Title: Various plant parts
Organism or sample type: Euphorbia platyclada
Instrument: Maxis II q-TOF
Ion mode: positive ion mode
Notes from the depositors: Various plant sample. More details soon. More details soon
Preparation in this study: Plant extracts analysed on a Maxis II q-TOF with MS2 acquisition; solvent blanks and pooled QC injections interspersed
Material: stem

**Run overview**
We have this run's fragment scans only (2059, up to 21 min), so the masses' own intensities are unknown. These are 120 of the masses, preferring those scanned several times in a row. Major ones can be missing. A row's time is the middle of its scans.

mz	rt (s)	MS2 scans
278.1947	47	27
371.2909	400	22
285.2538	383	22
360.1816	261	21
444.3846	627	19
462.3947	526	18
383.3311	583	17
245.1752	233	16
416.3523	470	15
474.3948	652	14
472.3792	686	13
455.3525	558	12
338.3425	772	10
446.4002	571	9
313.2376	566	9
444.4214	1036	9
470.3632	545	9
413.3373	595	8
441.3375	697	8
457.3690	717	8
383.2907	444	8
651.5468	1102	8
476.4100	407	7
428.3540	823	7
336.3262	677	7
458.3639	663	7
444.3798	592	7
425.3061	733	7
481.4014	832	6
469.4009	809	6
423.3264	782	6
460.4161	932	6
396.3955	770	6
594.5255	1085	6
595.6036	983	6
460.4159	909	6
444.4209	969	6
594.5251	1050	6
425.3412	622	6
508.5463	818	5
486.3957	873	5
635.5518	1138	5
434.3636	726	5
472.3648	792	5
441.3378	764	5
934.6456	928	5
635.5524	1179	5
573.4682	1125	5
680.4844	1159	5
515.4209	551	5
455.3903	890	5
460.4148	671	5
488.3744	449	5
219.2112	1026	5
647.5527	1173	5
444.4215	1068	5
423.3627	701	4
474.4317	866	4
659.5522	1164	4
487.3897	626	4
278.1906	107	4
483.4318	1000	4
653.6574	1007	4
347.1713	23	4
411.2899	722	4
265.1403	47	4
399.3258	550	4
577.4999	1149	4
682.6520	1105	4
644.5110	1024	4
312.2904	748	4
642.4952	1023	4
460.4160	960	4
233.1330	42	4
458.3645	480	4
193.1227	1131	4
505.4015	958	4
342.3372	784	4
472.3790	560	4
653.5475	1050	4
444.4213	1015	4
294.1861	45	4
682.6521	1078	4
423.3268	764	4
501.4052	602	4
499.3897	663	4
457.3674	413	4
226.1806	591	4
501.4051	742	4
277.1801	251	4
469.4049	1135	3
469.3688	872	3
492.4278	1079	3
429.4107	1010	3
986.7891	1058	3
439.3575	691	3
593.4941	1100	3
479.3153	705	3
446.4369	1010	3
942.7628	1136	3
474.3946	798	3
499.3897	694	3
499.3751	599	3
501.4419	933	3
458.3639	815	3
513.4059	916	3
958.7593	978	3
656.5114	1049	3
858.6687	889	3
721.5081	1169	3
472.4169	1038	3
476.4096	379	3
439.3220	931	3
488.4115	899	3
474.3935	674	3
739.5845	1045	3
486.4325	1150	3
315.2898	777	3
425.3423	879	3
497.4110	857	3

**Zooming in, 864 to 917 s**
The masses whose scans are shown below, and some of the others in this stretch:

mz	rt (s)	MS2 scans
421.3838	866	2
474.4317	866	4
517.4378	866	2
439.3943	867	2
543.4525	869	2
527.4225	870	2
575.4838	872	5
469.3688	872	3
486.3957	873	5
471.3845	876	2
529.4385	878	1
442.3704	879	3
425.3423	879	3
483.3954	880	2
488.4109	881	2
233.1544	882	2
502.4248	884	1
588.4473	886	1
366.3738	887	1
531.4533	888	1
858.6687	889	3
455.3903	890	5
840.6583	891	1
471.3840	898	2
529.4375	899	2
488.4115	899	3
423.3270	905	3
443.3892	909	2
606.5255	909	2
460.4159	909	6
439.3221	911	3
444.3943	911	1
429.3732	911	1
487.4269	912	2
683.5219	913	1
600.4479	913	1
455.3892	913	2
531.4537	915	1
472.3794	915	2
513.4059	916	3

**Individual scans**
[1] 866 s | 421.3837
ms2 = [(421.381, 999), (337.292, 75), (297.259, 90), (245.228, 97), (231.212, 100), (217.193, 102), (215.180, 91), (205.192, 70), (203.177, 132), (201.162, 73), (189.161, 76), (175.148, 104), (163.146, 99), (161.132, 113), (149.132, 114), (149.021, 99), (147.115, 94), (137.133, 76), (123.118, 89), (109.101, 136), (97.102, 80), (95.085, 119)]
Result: Ion formula C31H49+; adduct and structure open. Confidence 0.91.
Fragment ions: 95.085 C7H11+ | 97.102 C7H13+ | 109.101 C8H13+ | 147.115 C11H15+ | 161.132 C12H17+ | 175.148 C13H19+ | 201.162 C15H21+ | 215.180 C16H23+ | 217.193 C16H25+ | 231.212 C17H27+ | 245.228 C18H29+ | 297.259 C22H33+ | 337.292 C25H37+ (loss of C6H12) | 421.381 precursor

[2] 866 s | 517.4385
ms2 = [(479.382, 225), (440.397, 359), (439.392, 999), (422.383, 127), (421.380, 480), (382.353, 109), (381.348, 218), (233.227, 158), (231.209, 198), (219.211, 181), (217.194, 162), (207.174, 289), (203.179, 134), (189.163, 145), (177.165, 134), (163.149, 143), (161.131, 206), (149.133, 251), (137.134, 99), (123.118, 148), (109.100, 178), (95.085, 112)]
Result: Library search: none. Tentative formulas, best first: C37H57O+, score 0.49; C32H57N2O3+, score 0.15; C35H58NaO+, score 0.11. Precursor loses C6H6 to 439.392.

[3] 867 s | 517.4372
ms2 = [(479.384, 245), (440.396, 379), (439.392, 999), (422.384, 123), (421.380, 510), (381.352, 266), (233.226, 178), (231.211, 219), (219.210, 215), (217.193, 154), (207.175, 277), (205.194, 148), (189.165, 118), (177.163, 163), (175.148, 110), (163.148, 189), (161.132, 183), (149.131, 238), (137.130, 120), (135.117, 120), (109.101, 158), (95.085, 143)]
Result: Ion formula probably C32H57N2O3+. This ion alone may not settle the call. Confidence 0.52.
Fragment ions: 95.085 C7H11+ | 109.101 C8H13+ | 161.132 C12H17+ | 175.148 C13H19+ | 205.194 C15H25+ | 207.175 C14H23O+ | 219.210 C16H27+ | 231.211 C17H27+ | 233.226 C17H29+ | 381.352 C28H45+

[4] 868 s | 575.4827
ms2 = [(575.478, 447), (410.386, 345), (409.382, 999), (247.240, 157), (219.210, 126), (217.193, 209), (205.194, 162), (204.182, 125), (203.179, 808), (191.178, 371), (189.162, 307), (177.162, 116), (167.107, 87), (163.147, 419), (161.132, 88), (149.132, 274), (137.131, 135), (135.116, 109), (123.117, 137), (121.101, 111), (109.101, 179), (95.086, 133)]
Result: C40H63O2+; most likely C40H62O2 as [M+H]+. No structure assigned. Confidence 0.82.
Fragment ions: 95.086 C7H11+ | 109.101 C8H13+ | 161.132 C12H17+ | 167.107 C10H15O2+ | 205.194 C15H25+ | 217.193 C16H25+ | 219.210 C16H27+ | 247.240 C18H31+ | 409.382 C30H49+ | 575.478 precursor

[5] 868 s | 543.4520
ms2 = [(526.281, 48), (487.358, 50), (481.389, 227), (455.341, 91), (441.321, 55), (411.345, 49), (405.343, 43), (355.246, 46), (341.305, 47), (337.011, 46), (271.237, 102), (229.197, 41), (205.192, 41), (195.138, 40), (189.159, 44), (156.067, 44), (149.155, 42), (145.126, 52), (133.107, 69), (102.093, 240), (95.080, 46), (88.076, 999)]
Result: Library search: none. Tentative formulas, best first: C34H59N2O3+, score 0.20. Small ions: 102.093 C5H12NO+, 88.076 C4H10NO+.

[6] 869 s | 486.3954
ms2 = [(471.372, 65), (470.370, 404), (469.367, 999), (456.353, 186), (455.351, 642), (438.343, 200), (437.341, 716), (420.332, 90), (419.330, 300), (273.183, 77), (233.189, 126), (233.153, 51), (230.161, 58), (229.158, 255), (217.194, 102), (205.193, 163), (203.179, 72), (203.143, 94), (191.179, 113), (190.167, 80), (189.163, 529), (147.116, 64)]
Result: Ion formula probably C31H52NO3+. This ion alone may not settle the call. Confidence 0.82.
Fragment ions: 147.116 C11H15+ | 203.143 C14H19O+ | 205.193 C15H25+ | 217.194 C16H25+ | 229.158 C16H21O+ | 233.153 C15H21O2+ | 233.189 C16H25O+ | 273.183 C18H25O2+ | 419.330 C30H43O+ | 437.341 C30H45O2+ | 455.351 C30H47O3+ (loss of CH5N) | 469.367 C31H49O3+ (loss of NH3)

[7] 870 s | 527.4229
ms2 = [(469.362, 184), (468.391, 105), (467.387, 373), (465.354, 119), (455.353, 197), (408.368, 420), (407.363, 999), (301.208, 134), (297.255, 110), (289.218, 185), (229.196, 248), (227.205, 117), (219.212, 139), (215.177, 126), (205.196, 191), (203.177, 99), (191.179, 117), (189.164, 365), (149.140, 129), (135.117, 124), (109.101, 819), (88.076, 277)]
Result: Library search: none. Tentative formulas, best first: C33H55N2O3+, score 0.09. Small ions: 88.076 C4H10NO+.

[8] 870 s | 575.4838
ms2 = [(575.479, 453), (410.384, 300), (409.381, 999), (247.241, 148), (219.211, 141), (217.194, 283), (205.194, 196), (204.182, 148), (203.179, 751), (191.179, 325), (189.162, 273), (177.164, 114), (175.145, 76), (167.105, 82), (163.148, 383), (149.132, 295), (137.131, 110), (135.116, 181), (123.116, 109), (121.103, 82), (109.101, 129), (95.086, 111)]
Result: C40H63O2+; most likely C40H62O2 as [M+H]+. No structure assigned. Confidence 0.82.
Fragment ions: 95.086 C7H11+ | 109.101 C8H13+ | 167.105 C10H15O2+ | 205.194 C15H25+ | 217.194 C16H25+ | 219.211 C16H27+ | 247.241 C18H31+ | 409.381 C30H49+ | 575.479 precursor

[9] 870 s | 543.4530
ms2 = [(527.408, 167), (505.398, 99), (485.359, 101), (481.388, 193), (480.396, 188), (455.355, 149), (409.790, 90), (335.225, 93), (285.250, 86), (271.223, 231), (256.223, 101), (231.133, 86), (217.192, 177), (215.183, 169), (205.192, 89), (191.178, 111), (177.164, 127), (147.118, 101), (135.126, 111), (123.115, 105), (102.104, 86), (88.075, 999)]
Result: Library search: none. No formula scored well. Small ions: 102.104 C4H12N3+, 88.075 C4H10NO+.

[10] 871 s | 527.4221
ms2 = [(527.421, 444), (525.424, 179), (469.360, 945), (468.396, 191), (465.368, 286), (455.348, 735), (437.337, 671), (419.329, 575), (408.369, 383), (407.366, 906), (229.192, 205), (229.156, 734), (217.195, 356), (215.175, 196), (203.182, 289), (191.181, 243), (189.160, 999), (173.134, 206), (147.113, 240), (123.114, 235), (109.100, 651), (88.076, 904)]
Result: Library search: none. Tentative formulas, best first: C33H55N2O3+, score 0.12. Small ions: 88.076 C4H10NO+.

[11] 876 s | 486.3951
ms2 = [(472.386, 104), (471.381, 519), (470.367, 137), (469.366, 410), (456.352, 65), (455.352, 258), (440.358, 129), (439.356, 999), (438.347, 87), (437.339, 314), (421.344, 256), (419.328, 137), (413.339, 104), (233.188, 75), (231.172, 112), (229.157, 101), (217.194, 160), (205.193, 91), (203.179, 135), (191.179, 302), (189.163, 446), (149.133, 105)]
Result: Precursor ion composition C31H52NO3+; no structure assigned.
Fragment ions: 205.193 C15H25+ | 217.194 C16H25+ | 229.157 C16H21O+ | 231.172 C16H23O+ | 233.188 C16H25O+ | 413.339 C28H45O2+ (loss of C3H7NO) | 419.328 C30H43O+ | 421.344 C30H45O+ | 437.339 C30H45O2+ | 439.356 C30H47O2+ (loss of CH5NO) | 455.352 C30H47O3+ (loss of CH5N) | 456.352 C29H46NO3+ (loss of C2H6) | 469.366 C31H49O3+ (loss of NH3)

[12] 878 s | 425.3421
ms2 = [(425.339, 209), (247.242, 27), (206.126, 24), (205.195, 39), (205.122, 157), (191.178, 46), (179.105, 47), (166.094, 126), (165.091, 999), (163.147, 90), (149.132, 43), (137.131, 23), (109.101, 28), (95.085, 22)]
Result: Ion formula C29H45O2+; adduct and structure open. Confidence 0.99. Likely class: Prenol lipids.
Fragment ions: 165.091 C10H13O2+ | 179.105 C11H15O2+ | 205.122 C13H17O2+ | 425.339 precursor

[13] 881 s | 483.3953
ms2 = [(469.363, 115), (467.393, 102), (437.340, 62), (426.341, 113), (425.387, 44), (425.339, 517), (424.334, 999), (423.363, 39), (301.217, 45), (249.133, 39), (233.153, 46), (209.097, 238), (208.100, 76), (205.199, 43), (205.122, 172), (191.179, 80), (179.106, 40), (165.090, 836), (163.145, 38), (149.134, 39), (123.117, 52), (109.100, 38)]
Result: Ion formula C31H51N2O2+; adduct and structure open. This ion alone may not settle the call. Confidence 0.95.
Fragment ions: 165.090 C10H13O2+ | 205.122 C13H17O2+ | 209.097 C15H13O+ | 233.153 C15H21O2+ | 301.217 C20H29O2+ | 425.339 C29H45O2+ (loss of C2H6N2) | 425.387 C29H49N2+ (loss of C2H2O2) | 437.340 C30H45O2+ (loss of CH6N2)

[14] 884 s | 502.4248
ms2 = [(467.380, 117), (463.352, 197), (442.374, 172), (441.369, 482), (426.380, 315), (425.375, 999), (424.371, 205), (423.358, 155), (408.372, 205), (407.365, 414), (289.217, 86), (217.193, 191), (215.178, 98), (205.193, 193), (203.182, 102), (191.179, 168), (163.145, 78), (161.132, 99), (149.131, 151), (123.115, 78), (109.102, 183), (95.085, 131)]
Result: C32H56NO3+; most likely C32H52O3 as [M+NH4]+. No structure assigned. Confidence 0.89.
Fragment ions: 95.085 C7H11+ | 109.102 C8H13+ | 161.132 C12H17+ | 205.193 C15H25+ | 215.178 C16H23+ | 217.193 C16H25+ | 289.217 C19H29O2+ | 407.365 C30H47+ | 423.358 C30H47O+ | 425.375 C30H49O+ (loss of C2H7NO2) | 441.369 C30H49O2+ (loss of C2H7NO)

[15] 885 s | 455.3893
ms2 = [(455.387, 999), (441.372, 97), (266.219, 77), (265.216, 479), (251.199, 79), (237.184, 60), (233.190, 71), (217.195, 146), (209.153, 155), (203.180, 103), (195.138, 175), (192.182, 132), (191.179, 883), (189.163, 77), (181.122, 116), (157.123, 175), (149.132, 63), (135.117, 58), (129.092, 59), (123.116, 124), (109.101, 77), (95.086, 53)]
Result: Ion formula C31H51O2+; adduct and structure open. Confidence 0.99.
Fragment ions: 95.086 C7H11+ | 109.101 C8H13+ | 129.092 C7H13O2+ | 157.123 C9H17O2+ | 181.122 C11H17O2+ | 195.138 C12H19O2+ | 209.153 C13H21O2+ | 217.195 C16H25+ | 233.190 C16H25O+ | 237.184 C15H25O2+ | 251.199 C16H27O2+ | 265.216 C17H29O2+ | 441.372 C30H49O2+ (loss of CH2) | 455.387 precursor

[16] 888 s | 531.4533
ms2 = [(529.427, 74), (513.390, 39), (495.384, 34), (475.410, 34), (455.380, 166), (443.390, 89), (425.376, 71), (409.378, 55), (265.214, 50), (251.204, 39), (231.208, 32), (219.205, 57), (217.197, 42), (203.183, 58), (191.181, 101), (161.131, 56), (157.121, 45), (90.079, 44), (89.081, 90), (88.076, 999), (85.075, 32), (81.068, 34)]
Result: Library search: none. Tentative formulas, best first: C33H59N2O3+, score 0.35. Small ions: 88.076 C4H10NO+.

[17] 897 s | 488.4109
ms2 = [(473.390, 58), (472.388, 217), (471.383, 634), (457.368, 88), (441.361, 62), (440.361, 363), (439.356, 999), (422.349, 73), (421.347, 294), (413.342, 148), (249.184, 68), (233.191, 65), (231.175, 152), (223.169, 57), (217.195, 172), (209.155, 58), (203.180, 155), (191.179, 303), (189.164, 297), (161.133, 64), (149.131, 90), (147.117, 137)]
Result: C31H54NO3+; most likely C31H50O3 as [M+NH4]+. No structure assigned. Confidence 0.97.
Fragment ions: 147.117 C11H15+ | 161.133 C12H17+ | 209.155 C13H21O2+ | 217.195 C16H25+ | 223.169 C14H23O2+ | 231.175 C16H23O+ | 233.191 C16H25O+ | 249.184 C16H25O2+ | 413.342 C28H45O2+ (loss of C3H9NO) | 421.347 C30H45O+ | 439.356 C30H47O2+ | 457.368 C30H49O3+ (loss of CH5N) | 471.383 C31H51O3+ (loss of NH3)

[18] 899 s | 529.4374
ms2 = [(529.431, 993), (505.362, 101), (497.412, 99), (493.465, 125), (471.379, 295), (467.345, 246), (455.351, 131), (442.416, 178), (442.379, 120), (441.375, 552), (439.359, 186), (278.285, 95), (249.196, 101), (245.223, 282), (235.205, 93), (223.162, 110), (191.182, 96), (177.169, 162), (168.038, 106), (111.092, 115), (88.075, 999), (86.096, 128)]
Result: Ion formula C33H57N2O3+; adduct and structure open. This ion alone may not settle the call. Confidence 0.96.
Fragment ions: 86.096 C5H12N+ | 88.075 C4H10NO+ | 111.092 C6H11N2+ | 235.205 C16H27O+ | 249.196 C15H25N2O+ | 278.285 C19H36N+ | 439.359 C30H47O2+ (loss of C3H10N2O) | 441.375 C30H49O2+ (loss of C3H8N2O) | 455.351 C30H47O3+ (loss of C3H10N2) | 471.379 C31H51O3+ (loss of C2H6N2) | 497.412 C32H53N2O2+ (loss of CH4O) | 529.431 precursor

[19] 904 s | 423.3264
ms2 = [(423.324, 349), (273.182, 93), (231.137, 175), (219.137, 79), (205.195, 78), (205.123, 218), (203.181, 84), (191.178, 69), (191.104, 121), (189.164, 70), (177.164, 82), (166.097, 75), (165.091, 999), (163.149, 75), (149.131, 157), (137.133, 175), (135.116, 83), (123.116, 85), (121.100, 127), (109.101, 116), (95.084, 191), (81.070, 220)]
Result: Ion formula C29H43O2+; adduct and structure open. Confidence 1.00. Likely class: Prenol lipids.
Fragment ions: 81.070 C6H9+ | 95.084 C7H11+ | 109.101 C8H13+ | 165.091 C10H13O2+ | 205.123 C13H17O2+ | 205.195 C15H25+ | 219.137 C14H19O2+ | 231.137 C15H19O2+ | 273.182 C18H25O2+ | 423.324 precursor

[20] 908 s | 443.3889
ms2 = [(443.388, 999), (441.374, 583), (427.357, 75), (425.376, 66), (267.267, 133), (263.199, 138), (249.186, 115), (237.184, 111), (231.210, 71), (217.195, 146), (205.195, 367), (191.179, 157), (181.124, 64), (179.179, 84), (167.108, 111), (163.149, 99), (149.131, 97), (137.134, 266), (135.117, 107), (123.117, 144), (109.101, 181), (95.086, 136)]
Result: Ion formula C30H51O2+; adduct and structure open. Confidence 1.00.
Fragment ions: 95.086 C7H11+ | 109.101 C8H13+ | 179.179 C13H23+ | 181.124 C11H17O2+ | 205.195 C15H25+ | 217.195 C16H25+ | 231.210 C17H27+ | 237.184 C15H25O2+ | 249.186 C16H25O2+ | 263.199 C17H27O2+ | 267.267 C18H35O+ | 425.376 C30H49O+ (loss of H2O) | 427.357 C29H47O2+ (loss of CH4) | 443.388 precursor

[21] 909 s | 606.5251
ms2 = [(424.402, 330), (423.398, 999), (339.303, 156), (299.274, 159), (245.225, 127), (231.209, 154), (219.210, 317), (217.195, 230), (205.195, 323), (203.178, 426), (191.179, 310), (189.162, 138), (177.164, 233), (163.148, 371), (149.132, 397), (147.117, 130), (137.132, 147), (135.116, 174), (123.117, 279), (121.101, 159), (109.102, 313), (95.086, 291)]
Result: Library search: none. Tentative formulas, best first: C41H68NO2+, score 0.64. If C41H68NO2+: assigned ions: 423.398 C31H51+, 339.303 C25H39+, 299.274 C22H35+, 245.225 C18H29+, 231.209 C17H27+, 219.210 C16H27+, 217.195 C16H25+, 205.195 C15H25+, 147.117 C11H15+, 109.102 C8H13+, 95.086 C7H11+.

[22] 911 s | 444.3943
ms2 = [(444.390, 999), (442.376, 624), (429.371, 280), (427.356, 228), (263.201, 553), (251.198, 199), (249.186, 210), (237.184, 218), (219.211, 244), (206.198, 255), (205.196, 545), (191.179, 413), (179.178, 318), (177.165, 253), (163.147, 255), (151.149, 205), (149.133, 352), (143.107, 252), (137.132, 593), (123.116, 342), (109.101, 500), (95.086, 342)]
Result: C30H51O2+; most likely C30H50O2 as [M+H]+. No structure assigned. The selected precursor is its M+1 isotope peak. Confidence 0.80.

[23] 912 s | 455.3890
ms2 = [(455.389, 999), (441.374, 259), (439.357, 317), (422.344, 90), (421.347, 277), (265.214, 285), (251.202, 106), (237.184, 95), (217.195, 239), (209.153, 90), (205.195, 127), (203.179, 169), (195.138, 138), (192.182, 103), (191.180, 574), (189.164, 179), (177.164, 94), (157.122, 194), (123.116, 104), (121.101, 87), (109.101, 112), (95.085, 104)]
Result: Ion formula C31H51O2+; adduct and structure open. Confidence 0.99.
Fragment ions: 95.085 C7H11+ | 109.101 C8H13+ | 157.122 C9H17O2+ | 195.138 C12H19O2+ | 205.195 C15H25+ | 209.153 C13H21O2+ | 217.195 C16H25+ | 237.184 C15H25O2+ | 251.202 C16H27O2+ | 265.214 C17H29O2+ | 421.347 C30H45O+ | 439.357 C30H47O2+ (loss of CH4) | 441.374 C30H49O2+ (loss of CH2) | 455.389 precursor

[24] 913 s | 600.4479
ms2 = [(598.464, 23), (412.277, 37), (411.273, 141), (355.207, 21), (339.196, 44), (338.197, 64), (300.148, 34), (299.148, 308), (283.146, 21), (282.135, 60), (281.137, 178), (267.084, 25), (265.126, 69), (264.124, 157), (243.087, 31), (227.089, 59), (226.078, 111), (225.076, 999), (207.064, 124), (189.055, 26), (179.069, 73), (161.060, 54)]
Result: Ion formula probably C33H62NO8+. Confidence 0.66.
Fragment ions: 161.060 C10H9O2+ | 179.069 C10H11O3+ | 207.064 C11H11O4+ | 225.076 C11H13O5+ | 227.089 C11H15O5+ | 264.124 C14H18NO4+ | 281.137 C15H21O5+ | 282.135 C14H20NO5+ | 299.148 C15H23O6+ | 411.273 C23H39O6+

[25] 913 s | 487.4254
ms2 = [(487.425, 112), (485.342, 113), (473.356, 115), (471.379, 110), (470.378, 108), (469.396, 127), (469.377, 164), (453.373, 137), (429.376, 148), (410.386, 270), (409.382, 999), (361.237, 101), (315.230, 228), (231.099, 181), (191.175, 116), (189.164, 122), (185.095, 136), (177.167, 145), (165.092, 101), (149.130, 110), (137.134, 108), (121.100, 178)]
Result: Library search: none. Tentative formulas, best first: C31H55N2O2+, score 0.36. Precursor loses C6H6 to 409.382.

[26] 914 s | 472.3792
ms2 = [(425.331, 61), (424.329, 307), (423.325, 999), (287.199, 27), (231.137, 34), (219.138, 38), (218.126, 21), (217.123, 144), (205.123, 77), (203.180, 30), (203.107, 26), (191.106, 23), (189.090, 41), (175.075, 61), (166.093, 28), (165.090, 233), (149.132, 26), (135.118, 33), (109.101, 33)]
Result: Tentatively COCc1c(O)c(C)c(C)c2c1CCC(C)(CCC=C(C)CCC=C(C)CCC=C(C)C)O2 or a related isomer (C30H46O3, [M+NH4]+). Confidence 0.51.
Structure candidates for C30H46O3 [M+NH4]+, most likely first: COCc1c(O)c(C)c(C)c2c1CCC(C)(CCC=C(C)CCC=C(C)CCC=C(C)C)O2, p=0.15 | other, p=0.85
Fragment ions: 165.090 C10H13O2+ | 175.075 C11H11O2+ | 189.090 C12H13O2+ | 205.123 C13H17O2+ | 217.123 C14H17O2+ | 423.325 C29H43O2+

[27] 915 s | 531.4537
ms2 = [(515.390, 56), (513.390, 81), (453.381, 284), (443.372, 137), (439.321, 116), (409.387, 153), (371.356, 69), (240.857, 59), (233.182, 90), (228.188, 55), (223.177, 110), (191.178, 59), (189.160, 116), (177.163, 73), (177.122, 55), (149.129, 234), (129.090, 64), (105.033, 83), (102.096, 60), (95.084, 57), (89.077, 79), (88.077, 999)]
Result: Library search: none. Tentative formulas, best first: C33H59N2O3+, score 0.29. Small ions: 88.077 C4H10NO+.

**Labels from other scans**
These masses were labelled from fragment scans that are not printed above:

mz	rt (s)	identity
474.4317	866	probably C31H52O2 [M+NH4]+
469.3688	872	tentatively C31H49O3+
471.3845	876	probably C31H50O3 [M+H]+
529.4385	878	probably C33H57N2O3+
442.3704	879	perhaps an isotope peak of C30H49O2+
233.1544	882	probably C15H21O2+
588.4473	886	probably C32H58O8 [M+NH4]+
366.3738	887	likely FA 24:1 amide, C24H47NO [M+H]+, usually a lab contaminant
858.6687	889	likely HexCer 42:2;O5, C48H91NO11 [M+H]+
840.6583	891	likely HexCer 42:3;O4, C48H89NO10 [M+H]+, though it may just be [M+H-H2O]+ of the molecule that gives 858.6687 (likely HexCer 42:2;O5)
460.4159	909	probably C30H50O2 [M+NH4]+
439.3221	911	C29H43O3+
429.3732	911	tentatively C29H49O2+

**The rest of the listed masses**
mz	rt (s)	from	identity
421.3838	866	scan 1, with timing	probably [M+H-2H2O]+ of the molecule that gives 474.4317 (C31H52O2)
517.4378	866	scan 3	tentatively C32H57N2O3+
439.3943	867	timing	probably [M+H-H2O]+ of the molecule that gives 474.4317 (C31H52O2)
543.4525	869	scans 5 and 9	unknown
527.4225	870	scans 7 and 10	unknown
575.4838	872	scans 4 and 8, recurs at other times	probably C40H62O2 [M+H]+ (perhaps background, or a peak's tail)
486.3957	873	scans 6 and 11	tentatively C31H52NO3+
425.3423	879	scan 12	C29H45O2+
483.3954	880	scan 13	probably C31H51N2O2+
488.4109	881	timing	probably [M+NH4]+ of the molecule that gives 471.3845 (C31H50O3)
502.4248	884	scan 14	probably C32H52O3 [M+NH4]+
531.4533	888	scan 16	unknown
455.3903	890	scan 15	C31H51O2+
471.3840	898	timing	probably [M+H]+ of the molecule that gives 488.4115 (C31H50O3)
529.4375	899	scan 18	probably C33H57N2O3+
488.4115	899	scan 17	probably C31H50O3 [M+NH4]+
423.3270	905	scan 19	C29H43O2+
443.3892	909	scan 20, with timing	probably [M+H]+ of the molecule that gives 460.4159 (C30H50O2)
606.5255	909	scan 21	unknown
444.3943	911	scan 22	perhaps an isotope peak of C30H51O2+
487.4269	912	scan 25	unknown
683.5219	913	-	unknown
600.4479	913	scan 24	tentatively C33H62NO8+
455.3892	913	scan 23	C31H51O2+
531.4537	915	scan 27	unknown
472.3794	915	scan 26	tentatively COCc1c(O)c(C)c(C)c2c1CCC(C)(CCC=C(C)CCC=C(C)CCC=C(C)C)O2 or an isomer, C30H46O3 [M+NH4]+
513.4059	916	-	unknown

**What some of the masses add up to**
- At 866 s, 3 masses probably come from one molecule, C31H52O2: 474.4317 [M+NH4]+, 439.3943 [M+H-H2O]+ and 421.3838 [M+H-2H2O]+.
- At 876 s, 2 masses probably come from one molecule, C31H50O3: 471.3845 [M+H]+ and 488.4109 [M+NH4]+.
- At 899 s, 2 masses probably come from one molecule, C31H50O3: 488.4115 [M+NH4]+ and 471.3840 [M+H]+.
- At 909 s, 2 masses probably come from one molecule, C30H50O2: 460.4159 [M+NH4]+ and 443.3892 [M+H]+.